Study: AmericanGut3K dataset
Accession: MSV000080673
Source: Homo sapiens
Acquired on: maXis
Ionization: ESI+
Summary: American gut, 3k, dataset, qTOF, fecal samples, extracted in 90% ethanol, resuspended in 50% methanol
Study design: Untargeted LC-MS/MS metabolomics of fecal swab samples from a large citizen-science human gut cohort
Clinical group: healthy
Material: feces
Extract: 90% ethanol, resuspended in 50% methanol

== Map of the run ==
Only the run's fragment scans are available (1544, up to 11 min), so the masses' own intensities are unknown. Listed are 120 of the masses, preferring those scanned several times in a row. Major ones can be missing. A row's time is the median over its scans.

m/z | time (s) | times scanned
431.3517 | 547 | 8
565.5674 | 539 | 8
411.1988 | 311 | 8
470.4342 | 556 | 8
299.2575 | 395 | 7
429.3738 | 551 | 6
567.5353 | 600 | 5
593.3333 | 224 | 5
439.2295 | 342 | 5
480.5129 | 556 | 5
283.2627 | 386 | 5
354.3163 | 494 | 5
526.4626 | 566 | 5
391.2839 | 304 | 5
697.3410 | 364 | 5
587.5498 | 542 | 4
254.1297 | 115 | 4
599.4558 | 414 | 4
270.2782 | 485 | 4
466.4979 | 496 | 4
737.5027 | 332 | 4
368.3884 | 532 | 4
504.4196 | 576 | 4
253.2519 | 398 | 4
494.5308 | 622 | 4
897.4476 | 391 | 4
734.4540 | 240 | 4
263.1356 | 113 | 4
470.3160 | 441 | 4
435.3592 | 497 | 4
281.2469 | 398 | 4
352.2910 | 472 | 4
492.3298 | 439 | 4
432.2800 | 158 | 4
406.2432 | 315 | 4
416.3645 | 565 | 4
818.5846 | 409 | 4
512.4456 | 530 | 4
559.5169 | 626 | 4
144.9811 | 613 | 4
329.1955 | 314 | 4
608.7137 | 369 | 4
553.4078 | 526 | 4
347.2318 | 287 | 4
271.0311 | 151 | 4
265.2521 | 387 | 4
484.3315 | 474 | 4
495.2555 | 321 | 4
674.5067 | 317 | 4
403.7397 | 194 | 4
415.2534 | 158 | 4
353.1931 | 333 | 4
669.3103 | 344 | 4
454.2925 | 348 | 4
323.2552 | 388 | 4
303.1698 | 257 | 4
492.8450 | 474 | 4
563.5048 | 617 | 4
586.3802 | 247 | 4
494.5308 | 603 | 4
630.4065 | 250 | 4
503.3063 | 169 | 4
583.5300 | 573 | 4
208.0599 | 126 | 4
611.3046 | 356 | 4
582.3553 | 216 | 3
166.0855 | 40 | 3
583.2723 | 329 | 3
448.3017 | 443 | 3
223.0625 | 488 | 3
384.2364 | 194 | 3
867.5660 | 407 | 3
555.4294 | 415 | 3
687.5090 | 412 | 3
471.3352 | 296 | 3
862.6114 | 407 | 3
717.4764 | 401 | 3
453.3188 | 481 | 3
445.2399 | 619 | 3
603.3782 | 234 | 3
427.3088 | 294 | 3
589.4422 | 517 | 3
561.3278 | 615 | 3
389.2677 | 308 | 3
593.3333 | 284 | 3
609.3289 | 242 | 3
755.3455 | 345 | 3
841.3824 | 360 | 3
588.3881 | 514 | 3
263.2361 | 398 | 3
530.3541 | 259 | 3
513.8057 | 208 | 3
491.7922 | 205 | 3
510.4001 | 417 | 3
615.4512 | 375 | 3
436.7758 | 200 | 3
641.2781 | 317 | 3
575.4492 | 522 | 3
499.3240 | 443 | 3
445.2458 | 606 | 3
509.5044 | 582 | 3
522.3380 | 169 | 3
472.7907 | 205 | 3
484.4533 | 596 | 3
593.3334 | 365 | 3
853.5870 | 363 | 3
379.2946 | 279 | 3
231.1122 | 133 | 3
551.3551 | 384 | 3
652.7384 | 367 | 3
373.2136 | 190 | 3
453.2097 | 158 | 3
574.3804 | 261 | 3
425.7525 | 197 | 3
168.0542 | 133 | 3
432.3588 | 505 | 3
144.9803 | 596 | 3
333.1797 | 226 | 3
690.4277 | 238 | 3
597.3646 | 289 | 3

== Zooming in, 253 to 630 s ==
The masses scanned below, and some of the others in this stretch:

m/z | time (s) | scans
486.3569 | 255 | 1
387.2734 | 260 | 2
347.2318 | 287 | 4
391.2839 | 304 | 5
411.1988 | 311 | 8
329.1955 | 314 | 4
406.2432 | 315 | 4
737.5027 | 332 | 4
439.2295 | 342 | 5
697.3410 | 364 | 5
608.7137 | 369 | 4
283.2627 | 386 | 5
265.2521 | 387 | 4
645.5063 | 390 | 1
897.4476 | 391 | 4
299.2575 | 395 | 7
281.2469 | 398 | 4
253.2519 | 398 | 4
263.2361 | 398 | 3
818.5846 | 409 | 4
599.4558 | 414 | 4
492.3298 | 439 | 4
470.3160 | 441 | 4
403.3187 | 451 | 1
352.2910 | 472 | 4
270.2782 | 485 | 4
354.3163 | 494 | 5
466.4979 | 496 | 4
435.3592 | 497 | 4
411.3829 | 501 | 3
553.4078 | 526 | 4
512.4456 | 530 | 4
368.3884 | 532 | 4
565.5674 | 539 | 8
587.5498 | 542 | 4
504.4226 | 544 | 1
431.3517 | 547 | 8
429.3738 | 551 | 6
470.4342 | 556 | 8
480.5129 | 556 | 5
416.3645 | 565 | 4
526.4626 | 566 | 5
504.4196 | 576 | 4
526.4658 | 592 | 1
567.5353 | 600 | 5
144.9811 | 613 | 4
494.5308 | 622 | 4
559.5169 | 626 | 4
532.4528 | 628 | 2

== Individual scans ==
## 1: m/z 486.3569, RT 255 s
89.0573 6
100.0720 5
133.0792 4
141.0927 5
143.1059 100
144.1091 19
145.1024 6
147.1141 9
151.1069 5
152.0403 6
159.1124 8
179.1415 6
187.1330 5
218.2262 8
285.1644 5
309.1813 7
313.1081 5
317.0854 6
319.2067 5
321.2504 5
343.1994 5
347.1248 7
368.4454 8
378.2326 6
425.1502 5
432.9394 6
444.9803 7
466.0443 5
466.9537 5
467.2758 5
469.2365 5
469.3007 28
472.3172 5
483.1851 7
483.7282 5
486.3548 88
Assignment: Ion formula probably C30H48NO4+. (p = 0.67).
Peak formulas, by exact mass: 143.1059 C8H15O2+ | 187.1330 C10H19O3+ | 486.3548 C30H48NO4+ (precursor)

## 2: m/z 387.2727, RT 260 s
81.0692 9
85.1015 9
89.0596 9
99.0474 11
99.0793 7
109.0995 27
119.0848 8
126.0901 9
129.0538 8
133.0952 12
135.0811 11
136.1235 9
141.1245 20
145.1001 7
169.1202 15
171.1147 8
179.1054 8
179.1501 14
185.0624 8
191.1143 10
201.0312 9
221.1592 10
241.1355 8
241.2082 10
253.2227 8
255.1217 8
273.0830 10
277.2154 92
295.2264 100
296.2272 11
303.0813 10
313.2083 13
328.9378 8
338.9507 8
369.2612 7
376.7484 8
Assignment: Ion formula probably C21H39O6+. (p = 0.85).
Peak formulas, by exact mass: 81.0692 C6H9+ | 85.1015 C6H13+ | 99.0793 C6H11O+ | 119.0848 C9H11+ | 129.0538 C6H9O3+ | 135.0811 C9H11O+ | 145.1001 C11H13+ | 179.1054 C11H15O2+ | 277.2154 C18H29O2+ | 295.2264 C18H31O3+ (loss of C3H8O3) | 369.2612 C21H37O5+ (loss of H2O)

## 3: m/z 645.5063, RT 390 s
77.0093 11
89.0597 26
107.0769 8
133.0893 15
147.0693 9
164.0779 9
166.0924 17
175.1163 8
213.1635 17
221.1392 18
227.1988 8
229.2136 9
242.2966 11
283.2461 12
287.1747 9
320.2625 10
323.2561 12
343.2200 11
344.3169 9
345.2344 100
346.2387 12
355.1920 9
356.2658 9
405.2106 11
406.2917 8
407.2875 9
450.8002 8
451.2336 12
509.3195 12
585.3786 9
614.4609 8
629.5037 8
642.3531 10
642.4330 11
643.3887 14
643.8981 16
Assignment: Small ions: 89.0597 C4H9O2+. Possible markers: 89.0597 (polyethylene glycol unit).

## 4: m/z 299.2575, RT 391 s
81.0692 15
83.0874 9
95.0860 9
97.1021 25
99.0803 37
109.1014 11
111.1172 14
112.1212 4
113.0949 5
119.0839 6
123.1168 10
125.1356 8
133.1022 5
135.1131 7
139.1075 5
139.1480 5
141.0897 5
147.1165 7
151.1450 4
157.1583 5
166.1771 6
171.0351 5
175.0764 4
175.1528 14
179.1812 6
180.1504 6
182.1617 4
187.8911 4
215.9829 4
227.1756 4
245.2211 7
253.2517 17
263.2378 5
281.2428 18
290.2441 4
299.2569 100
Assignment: The ion is C18H35O3+. (p = 1.00).
Peak formulas, by exact mass: 81.0692 C6H9+ | 95.0860 C7H11+ | 99.0803 C6H11O+ | 109.1014 C8H13+ | 111.1172 C8H15+ | 113.0949 C7H13O+ | 123.1168 C9H15+ | 139.1480 C10H19+ | 141.0897 C8H13O2+ | 147.1165 C11H15+ | 157.1583 C10H21O+ | 253.2517 C17H33O+ (loss of CH2O2) | 263.2378 C18H31O+ (loss of 2 H2O) | 299.2569 C18H35O3+ (precursor)

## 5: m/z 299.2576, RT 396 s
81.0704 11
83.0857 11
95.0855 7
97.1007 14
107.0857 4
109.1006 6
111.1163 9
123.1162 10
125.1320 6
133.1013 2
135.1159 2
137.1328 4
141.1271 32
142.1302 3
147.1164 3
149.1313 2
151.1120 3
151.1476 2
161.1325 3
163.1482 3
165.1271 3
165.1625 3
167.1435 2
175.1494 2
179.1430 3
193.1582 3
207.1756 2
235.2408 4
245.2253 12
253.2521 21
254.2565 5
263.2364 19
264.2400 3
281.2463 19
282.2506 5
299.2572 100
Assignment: The ion is C18H35O3+. (p = 1.00). Class: Fatty Acyls.
Peak formulas, by exact mass: 81.0704 C6H9+ | 83.0857 C6H11+ | 95.0855 C7H11+ | 97.1007 C7H13+ | 107.0857 C8H11+ | 109.1006 C8H13+ | 111.1163 C8H15+ | 123.1162 C9H15+ | 125.1320 C9H17+ | 133.1013 C10H13+ | 135.1159 C10H15+ | 137.1328 C10H17+ | 141.1271 C9H17O+ | 147.1164 C11H15+ | 149.1313 C11H17+ | 151.1120 C10H15O+ | 151.1476 C11H19+ | 161.1325 C12H17+ | 163.1482 C12H19+ | 165.1625 C12H21+ | 167.1435 C11H19O+ | 235.2408 C17H31+ (loss of CH2O2 + H2O) | 245.2253 C18H29+ (loss of 3 H2O) | 253.2521 C17H33O+ (loss of CH2O2) | 263.2364 C18H31O+ (loss of 2 H2O) | 281.2463 C18H33O2+ (loss of H2O) | 299.2572 C18H35O3+ (precursor)

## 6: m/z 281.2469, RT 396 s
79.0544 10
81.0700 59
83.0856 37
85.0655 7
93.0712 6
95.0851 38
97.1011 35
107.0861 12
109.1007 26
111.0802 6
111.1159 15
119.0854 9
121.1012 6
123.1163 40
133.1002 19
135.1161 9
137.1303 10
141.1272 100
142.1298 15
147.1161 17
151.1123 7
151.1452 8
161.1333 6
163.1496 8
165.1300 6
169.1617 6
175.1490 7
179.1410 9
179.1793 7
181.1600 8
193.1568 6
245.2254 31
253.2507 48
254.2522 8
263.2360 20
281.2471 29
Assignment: The ion is C18H33O2+. (p = 1.00).
Peak formulas, by exact mass: 79.0544 C6H7+ | 81.0700 C6H9+ | 83.0856 C6H11+ | 85.0655 C5H9O+ | 95.0851 C7H11+ | 97.1011 C7H13+ | 107.0861 C8H11+ | 109.1007 C8H13+ | 111.0802 C7H11O+ | 111.1159 C8H15+ | 119.0854 C9H11+ | 121.1012 C9H13+ | 123.1163 C9H15+ | 133.1002 C10H13+ | 135.1161 C10H15+ | 141.1272 C9H17O+ | 147.1161 C11H15+ | 151.1123 C10H15O+ | 179.1793 C13H23+ | 245.2254 C18H29+ (loss of 2 H2O) | 253.2507 C17H33O+ (loss of CO) | 263.2360 C18H31O+ (loss of H2O) | 281.2471 C18H33O2+ (precursor)

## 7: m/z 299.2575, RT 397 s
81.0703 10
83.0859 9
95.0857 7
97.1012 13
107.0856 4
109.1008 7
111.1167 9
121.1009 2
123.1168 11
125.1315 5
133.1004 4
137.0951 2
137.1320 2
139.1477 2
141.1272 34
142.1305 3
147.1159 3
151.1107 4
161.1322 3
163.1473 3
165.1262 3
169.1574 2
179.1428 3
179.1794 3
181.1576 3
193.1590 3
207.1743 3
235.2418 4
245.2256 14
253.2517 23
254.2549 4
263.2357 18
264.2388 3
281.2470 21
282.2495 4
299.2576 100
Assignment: The ion is C18H35O3+. (p = 1.00). Class: Fatty Acyls.
Peak formulas, by exact mass: 81.0703 C6H9+ | 83.0859 C6H11+ | 95.0857 C7H11+ | 97.1012 C7H13+ | 107.0856 C8H11+ | 109.1008 C8H13+ | 111.1167 C8H15+ | 121.1009 C9H13+ | 123.1168 C9H15+ | 125.1315 C9H17+ | 133.1004 C10H13+ | 137.0951 C9H13O+ | 137.1320 C10H17+ | 139.1477 C10H19+ | 141.1272 C9H17O+ | 147.1159 C11H15+ | 151.1107 C10H15O+ | 161.1322 C12H17+ | 163.1473 C12H19+ | 169.1574 C11H21O+ | 179.1794 C13H23+ | 181.1576 C12H21O+ | 235.2418 C17H31+ (loss of CH2O2 + H2O) | 245.2256 C18H29+ (loss of 3 H2O) | 253.2517 C17H33O+ (loss of CH2O2) | 263.2357 C18H31O+ (loss of 2 H2O) | 281.2470 C18H33O2+ (loss of H2O) | 299.2576 C18H35O3+ (precursor)

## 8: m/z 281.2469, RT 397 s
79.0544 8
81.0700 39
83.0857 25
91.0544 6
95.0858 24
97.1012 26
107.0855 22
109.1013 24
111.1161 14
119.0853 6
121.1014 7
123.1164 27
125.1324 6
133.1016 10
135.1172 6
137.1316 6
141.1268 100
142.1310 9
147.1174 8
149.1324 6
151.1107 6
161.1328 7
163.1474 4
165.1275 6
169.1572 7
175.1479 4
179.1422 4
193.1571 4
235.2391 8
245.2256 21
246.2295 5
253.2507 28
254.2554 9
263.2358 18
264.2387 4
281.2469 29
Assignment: The ion is C18H33O2+. (p = 1.00).
Peak formulas, by exact mass: 79.0544 C6H7+ | 81.0700 C6H9+ | 83.0857 C6H11+ | 91.0544 C7H7+ | 95.0858 C7H11+ | 97.1012 C7H13+ | 107.0855 C8H11+ | 109.1013 C8H13+ | 111.1161 C8H15+ | 119.0853 C9H11+ | 121.1014 C9H13+ | 123.1164 C9H15+ | 125.1324 C9H17+ | 133.1016 C10H13+ | 135.1172 C10H15+ | 137.1316 C10H17+ | 141.1268 C9H17O+ | 147.1174 C11H15+ | 149.1324 C11H17+ | 151.1107 C10H15O+ | 163.1474 C12H19+ | 165.1275 C11H17O+ | 179.1422 C12H19O+ | 193.1571 C13H21O+ (loss of C5H12O) | 245.2256 C18H29+ (loss of 2 H2O) | 253.2507 C17H33O+ (loss of CO) | 263.2358 C18H31O+ (loss of H2O) | 281.2469 C18H33O2+ (precursor)

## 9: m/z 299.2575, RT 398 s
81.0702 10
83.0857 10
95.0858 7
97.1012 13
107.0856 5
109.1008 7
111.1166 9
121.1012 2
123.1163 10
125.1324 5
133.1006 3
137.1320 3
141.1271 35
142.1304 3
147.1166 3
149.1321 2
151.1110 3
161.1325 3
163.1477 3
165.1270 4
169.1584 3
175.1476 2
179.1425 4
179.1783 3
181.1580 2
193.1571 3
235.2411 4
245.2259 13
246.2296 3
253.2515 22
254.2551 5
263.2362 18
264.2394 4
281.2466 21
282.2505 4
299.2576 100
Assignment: The ion is C18H35O3+. (p = 1.00). Class: Fatty Acyls.
Peak formulas, by exact mass: 81.0702 C6H9+ | 83.0857 C6H11+ | 95.0858 C7H11+ | 97.1012 C7H13+ | 107.0856 C8H11+ | 109.1008 C8H13+ | 111.1166 C8H15+ | 121.1012 C9H13+ | 123.1163 C9H15+ | 125.1324 C9H17+ | 133.1006 C10H13+ | 137.1320 C10H17+ | 141.1271 C9H17O+ | 147.1166 C11H15+ | 149.1321 C11H17+ | 151.1110 C10H15O+ | 161.1325 C12H17+ | 163.1477 C12H19+ | 169.1584 C11H21O+ | 179.1783 C13H23+ | 181.1580 C12H21O+ | 235.2411 C17H31+ (loss of CH2O2 + H2O) | 245.2259 C18H29+ (loss of 3 H2O) | 253.2515 C17H33O+ (loss of CH2O2) | 263.2362 C18H31O+ (loss of 2 H2O) | 281.2466 C18H33O2+ (loss of H2O) | 299.2576 C18H35O3+ (precursor)

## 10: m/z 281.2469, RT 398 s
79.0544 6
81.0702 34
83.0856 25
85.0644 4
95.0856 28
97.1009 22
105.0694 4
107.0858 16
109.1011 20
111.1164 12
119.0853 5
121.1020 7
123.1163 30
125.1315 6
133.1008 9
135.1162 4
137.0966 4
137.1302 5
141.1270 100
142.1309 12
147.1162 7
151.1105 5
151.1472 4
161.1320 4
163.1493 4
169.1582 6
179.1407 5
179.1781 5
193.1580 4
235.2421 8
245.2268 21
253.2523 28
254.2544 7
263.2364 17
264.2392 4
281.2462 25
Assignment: The ion is C18H33O2+. (p = 1.00).
Peak formulas, by exact mass: 79.0544 C6H7+ | 81.0702 C6H9+ | 83.0856 C6H11+ | 95.0856 C7H11+ | 97.1009 C7H13+ | 105.0694 C8H9+ | 107.0858 C8H11+ | 109.1011 C8H13+ | 111.1164 C8H15+ | 119.0853 C9H11+ | 123.1163 C9H15+ | 125.1315 C9H17+ | 133.1008 C10H13+ | 135.1162 C10H15+ | 141.1270 C9H17O+ | 147.1162 C11H15+ | 151.1105 C10H15O+ | 169.1582 C11H21O+ | 179.1781 C13H23+ | 193.1580 C13H21O+ (loss of C5H12O) | 235.2421 C17H31+ (loss of CH2O2) | 245.2268 C18H29+ (loss of 2 H2O) | 253.2523 C17H33O+ (loss of CO) | 263.2364 C18H31O+ (loss of H2O) | 281.2462 C18H33O2+ (precursor)

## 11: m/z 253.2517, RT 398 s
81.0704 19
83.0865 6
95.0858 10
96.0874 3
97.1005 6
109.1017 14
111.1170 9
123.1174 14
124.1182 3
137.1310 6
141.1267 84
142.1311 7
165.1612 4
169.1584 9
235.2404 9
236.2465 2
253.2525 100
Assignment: The ion is C17H33O+. (p = 1.00).
Peak formulas, by exact mass: 81.0704 C6H9+ | 95.0858 C7H11+ | 97.1005 C7H13+ | 109.1017 C8H13+ | 111.1170 C8H15+ | 123.1174 C9H15+ | 141.1267 C9H17O+ | 169.1584 C11H21O+ (loss of C6H12) | 235.2404 C17H31+ (loss of H2O) | 253.2525 C17H33O+ (precursor)

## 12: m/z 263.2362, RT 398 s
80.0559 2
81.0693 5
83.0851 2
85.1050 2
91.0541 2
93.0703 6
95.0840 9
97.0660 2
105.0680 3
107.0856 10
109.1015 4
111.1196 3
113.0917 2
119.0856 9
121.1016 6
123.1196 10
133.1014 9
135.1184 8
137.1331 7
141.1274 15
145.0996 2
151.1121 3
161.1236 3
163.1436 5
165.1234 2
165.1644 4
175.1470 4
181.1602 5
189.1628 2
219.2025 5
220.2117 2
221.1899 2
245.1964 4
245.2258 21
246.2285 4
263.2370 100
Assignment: The ion is C18H31O+. (p = 0.99).
Peak formulas, by exact mass: 81.0693 C6H9+ | 83.0851 C6H11+ | 91.0541 C7H7+ | 93.0703 C7H9+ | 107.0856 C8H11+ | 109.1015 C8H13+ | 119.0856 C9H11+ | 121.1016 C9H13+ | 133.1014 C10H13+ | 137.1331 C10H17+ | 141.1274 C9H17O+ | 151.1121 C10H15O+ | 165.1644 C12H21+ (loss of C6H10O) | 175.1470 C13H19+ (loss of C5H12O) | 189.1628 C14H21+ (loss of C4H10O) | 221.1899 C15H25O+ (loss of C3H6) | 245.2258 C18H29+ (loss of H2O) | 263.2370 C18H31O+ (precursor)

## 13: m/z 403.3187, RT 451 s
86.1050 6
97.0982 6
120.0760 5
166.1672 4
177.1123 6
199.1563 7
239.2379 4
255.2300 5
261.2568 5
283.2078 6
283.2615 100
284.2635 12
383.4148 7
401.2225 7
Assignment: Ranked ion formulas (unconfirmed): C26H43O3+, score 0.29.

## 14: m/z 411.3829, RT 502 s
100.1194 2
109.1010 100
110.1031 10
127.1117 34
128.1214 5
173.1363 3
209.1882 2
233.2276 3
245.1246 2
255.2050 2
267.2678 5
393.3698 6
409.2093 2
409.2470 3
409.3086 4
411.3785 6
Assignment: The ion is C26H51O3+. (p = 1.00). Class: Fatty Acyls.
Peak formulas, by exact mass: 109.1010 C8H13+ | 127.1117 C8H15O+ | 267.2678 C18H35O+ | 393.3698 C26H49O2+ (loss of H2O) | 411.3785 C26H51O3+ (precursor)

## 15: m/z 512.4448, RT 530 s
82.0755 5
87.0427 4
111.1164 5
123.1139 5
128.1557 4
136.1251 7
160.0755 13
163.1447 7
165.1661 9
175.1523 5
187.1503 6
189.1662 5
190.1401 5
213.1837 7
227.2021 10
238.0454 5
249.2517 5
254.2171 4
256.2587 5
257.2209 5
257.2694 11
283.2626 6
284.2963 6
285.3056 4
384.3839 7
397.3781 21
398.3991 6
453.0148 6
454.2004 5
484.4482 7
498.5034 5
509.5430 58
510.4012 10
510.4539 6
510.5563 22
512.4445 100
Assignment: Precursor loses CO to 484.4482. Small ions: 111.1164 C8H15+.

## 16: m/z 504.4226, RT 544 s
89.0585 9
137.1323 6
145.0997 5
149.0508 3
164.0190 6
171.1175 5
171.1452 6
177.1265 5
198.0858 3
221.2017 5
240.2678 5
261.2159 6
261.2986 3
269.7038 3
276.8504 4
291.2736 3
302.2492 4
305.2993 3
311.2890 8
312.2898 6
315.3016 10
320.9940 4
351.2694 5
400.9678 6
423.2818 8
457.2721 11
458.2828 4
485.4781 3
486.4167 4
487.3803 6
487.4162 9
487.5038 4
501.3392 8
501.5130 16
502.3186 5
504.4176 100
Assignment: Small ions: 171.1175 C13H15+, 137.1323 C10H17+, 89.0585 C4H9O2+. Possible markers: 89.0585 (polyethylene glycol unit).

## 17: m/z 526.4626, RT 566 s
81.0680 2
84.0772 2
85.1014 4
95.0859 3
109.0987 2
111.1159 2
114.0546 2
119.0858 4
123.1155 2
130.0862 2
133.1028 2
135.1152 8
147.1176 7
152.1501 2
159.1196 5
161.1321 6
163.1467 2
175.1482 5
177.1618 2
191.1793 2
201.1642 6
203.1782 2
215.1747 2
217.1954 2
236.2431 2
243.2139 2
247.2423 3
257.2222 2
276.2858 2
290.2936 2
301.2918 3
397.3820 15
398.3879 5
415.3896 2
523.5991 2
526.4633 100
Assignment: The ion is C35H60NO2+. (p = 0.91).
Peak formulas, by exact mass: 85.1014 C6H13+ | 95.0859 C7H11+ | 111.1159 C8H15+ | 114.0546 C5H8NO2+ | 119.0858 C9H11+ | 130.0862 C6H12NO2+ | 161.1321 C12H17+ | 163.1467 C12H19+ | 175.1482 C13H19+ | 191.1793 C14H23+ | 201.1642 C15H21+ | 203.1782 C15H23+ | 217.1954 C16H25+ | 247.2423 C18H31+ | 397.3820 C29H49+ | 526.4633 C35H60NO2+ (precursor)
Candidates for C35H56O2 [M+NH4]+, with the chance of each: CC=CC=CC(=O)OC1CCC2(C)C(=CCC3C2CCC2(C)C(C(C)CCC(CC)C(C)C)CCC32)C1: 0.14 | C#CCCCC(=O)OC1CCC2(C)C(=CCC3C2CCC2(C)C(C(C)CCC(CC)C(C)C)CCC32)C1: 0.03 | none of these: 0.83

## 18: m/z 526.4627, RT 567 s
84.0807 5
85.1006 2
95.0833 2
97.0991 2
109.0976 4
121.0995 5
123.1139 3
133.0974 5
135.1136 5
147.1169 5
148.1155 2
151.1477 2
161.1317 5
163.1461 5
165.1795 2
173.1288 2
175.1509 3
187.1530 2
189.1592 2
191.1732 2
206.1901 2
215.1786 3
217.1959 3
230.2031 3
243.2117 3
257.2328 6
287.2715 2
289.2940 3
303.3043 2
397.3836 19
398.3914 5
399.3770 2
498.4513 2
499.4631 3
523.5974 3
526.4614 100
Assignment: The ion is C35H60NO2+. (p = 0.97).
Peak formulas, by exact mass: 84.0807 C5H10N+ | 85.1006 C6H13+ | 147.1169 C11H15+ | 151.1477 C11H19+ | 161.1317 C12H17+ | 206.1901 C14H24N+ | 215.1786 C16H23+ | 217.1959 C16H25+ | 230.2031 C17H26+• | 243.2117 C18H27+ | 287.2715 C21H35+ | 303.3043 C22H39+ | 397.3836 C29H49+ | 398.3914 C29H50+• | 526.4614 C35H60NO2+ (precursor)

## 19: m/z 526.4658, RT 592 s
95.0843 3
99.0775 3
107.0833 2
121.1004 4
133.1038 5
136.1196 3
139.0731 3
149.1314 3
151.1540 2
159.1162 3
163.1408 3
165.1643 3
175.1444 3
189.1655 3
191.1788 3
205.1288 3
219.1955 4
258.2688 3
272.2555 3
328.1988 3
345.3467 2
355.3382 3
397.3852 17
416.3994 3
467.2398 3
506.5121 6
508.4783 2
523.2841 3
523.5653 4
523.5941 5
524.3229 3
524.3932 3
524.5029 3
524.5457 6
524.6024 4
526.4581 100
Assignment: Small ions: 165.1643 C12H21+, 159.1162 C12H15+, 149.1314 C11H17+, 121.1004 C9H13+.

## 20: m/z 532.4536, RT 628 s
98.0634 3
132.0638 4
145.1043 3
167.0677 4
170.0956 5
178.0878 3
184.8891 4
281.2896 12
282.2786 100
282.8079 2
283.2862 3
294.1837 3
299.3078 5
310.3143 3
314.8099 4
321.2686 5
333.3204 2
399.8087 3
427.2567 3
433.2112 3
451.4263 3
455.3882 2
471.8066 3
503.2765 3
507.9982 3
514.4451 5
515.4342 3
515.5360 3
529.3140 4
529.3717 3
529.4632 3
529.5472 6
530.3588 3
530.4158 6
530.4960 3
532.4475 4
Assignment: Ranked ion formulas (unconfirmed): C30H62NO6+, score 0.57; C37H58NO+, score 0.18; C34H62NOS+, score 0.09. Top candidate: [M+H]+ of C30H61NO6. Assuming C30H62NO6+: assigned product ions: 514.4451 C30H60NO5+, 282.2786 C18H36NO+, 170.0956 C12H12N+.

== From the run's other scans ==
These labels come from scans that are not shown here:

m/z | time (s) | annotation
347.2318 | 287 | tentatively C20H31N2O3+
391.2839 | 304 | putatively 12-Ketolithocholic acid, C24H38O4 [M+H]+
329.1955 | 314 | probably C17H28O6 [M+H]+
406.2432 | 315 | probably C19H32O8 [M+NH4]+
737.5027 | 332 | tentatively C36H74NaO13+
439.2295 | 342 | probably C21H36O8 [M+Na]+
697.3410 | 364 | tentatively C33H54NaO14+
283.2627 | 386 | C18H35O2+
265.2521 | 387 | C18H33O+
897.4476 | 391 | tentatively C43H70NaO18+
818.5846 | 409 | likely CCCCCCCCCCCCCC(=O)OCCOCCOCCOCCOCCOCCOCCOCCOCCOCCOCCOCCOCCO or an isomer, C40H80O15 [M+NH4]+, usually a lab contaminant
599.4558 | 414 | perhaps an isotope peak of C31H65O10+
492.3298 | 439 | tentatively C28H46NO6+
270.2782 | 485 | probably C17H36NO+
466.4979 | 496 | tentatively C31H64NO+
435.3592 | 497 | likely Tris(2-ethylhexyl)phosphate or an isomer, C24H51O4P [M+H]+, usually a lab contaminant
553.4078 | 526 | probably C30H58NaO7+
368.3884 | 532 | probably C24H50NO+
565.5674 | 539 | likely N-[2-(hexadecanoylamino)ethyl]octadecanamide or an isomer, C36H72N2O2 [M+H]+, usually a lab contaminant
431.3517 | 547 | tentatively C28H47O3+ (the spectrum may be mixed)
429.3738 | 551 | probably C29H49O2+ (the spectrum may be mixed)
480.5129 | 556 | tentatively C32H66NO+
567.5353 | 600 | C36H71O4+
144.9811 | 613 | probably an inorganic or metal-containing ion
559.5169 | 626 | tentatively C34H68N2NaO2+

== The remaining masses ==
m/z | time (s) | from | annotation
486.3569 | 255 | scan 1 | tentatively C30H48NO4+
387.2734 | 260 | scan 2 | tentatively C21H39O6+
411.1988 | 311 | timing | probably [M+Na]+ of the molecule that gives 406.2432 (C19H32O8)
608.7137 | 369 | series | likely an ethoxylated polymer, one of a series with steps of C2H4O
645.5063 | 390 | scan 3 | not assigned
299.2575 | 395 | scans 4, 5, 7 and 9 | C18H35O3+
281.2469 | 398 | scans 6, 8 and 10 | C18H33O2+
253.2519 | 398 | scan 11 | C17H33O+
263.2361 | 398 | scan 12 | C18H31O+
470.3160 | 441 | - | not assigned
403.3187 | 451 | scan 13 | not assigned
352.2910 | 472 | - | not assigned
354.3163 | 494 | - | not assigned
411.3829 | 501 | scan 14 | C26H51O3+
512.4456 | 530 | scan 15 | not assigned
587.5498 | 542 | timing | probably [M+Na]+ of the molecule that gives 565.5674 (likely N-[2-(hexadecanoylamino)ethyl]octadecanamide or an isomer), usually a lab contaminant
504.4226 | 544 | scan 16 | not assigned
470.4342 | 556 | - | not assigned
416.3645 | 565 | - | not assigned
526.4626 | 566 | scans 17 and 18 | C35H60NO2+
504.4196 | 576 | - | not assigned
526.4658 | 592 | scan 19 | not assigned
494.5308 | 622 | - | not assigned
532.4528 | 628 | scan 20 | not assigned

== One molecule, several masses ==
- At 315 s, 2 masses probably come from one molecule, C19H32O8: 406.2432 [M+NH4]+ and 411.1988 [M+Na]+.
- At 539 s, 2 masses probably come from one molecule, likely N-[2-(hexadecanoylamino)ethyl]octadecanamide or an isomer (C36H72N2O2), usually a lab contaminant: 565.5674 [M+H]+ and 587.5498 [M+Na]+.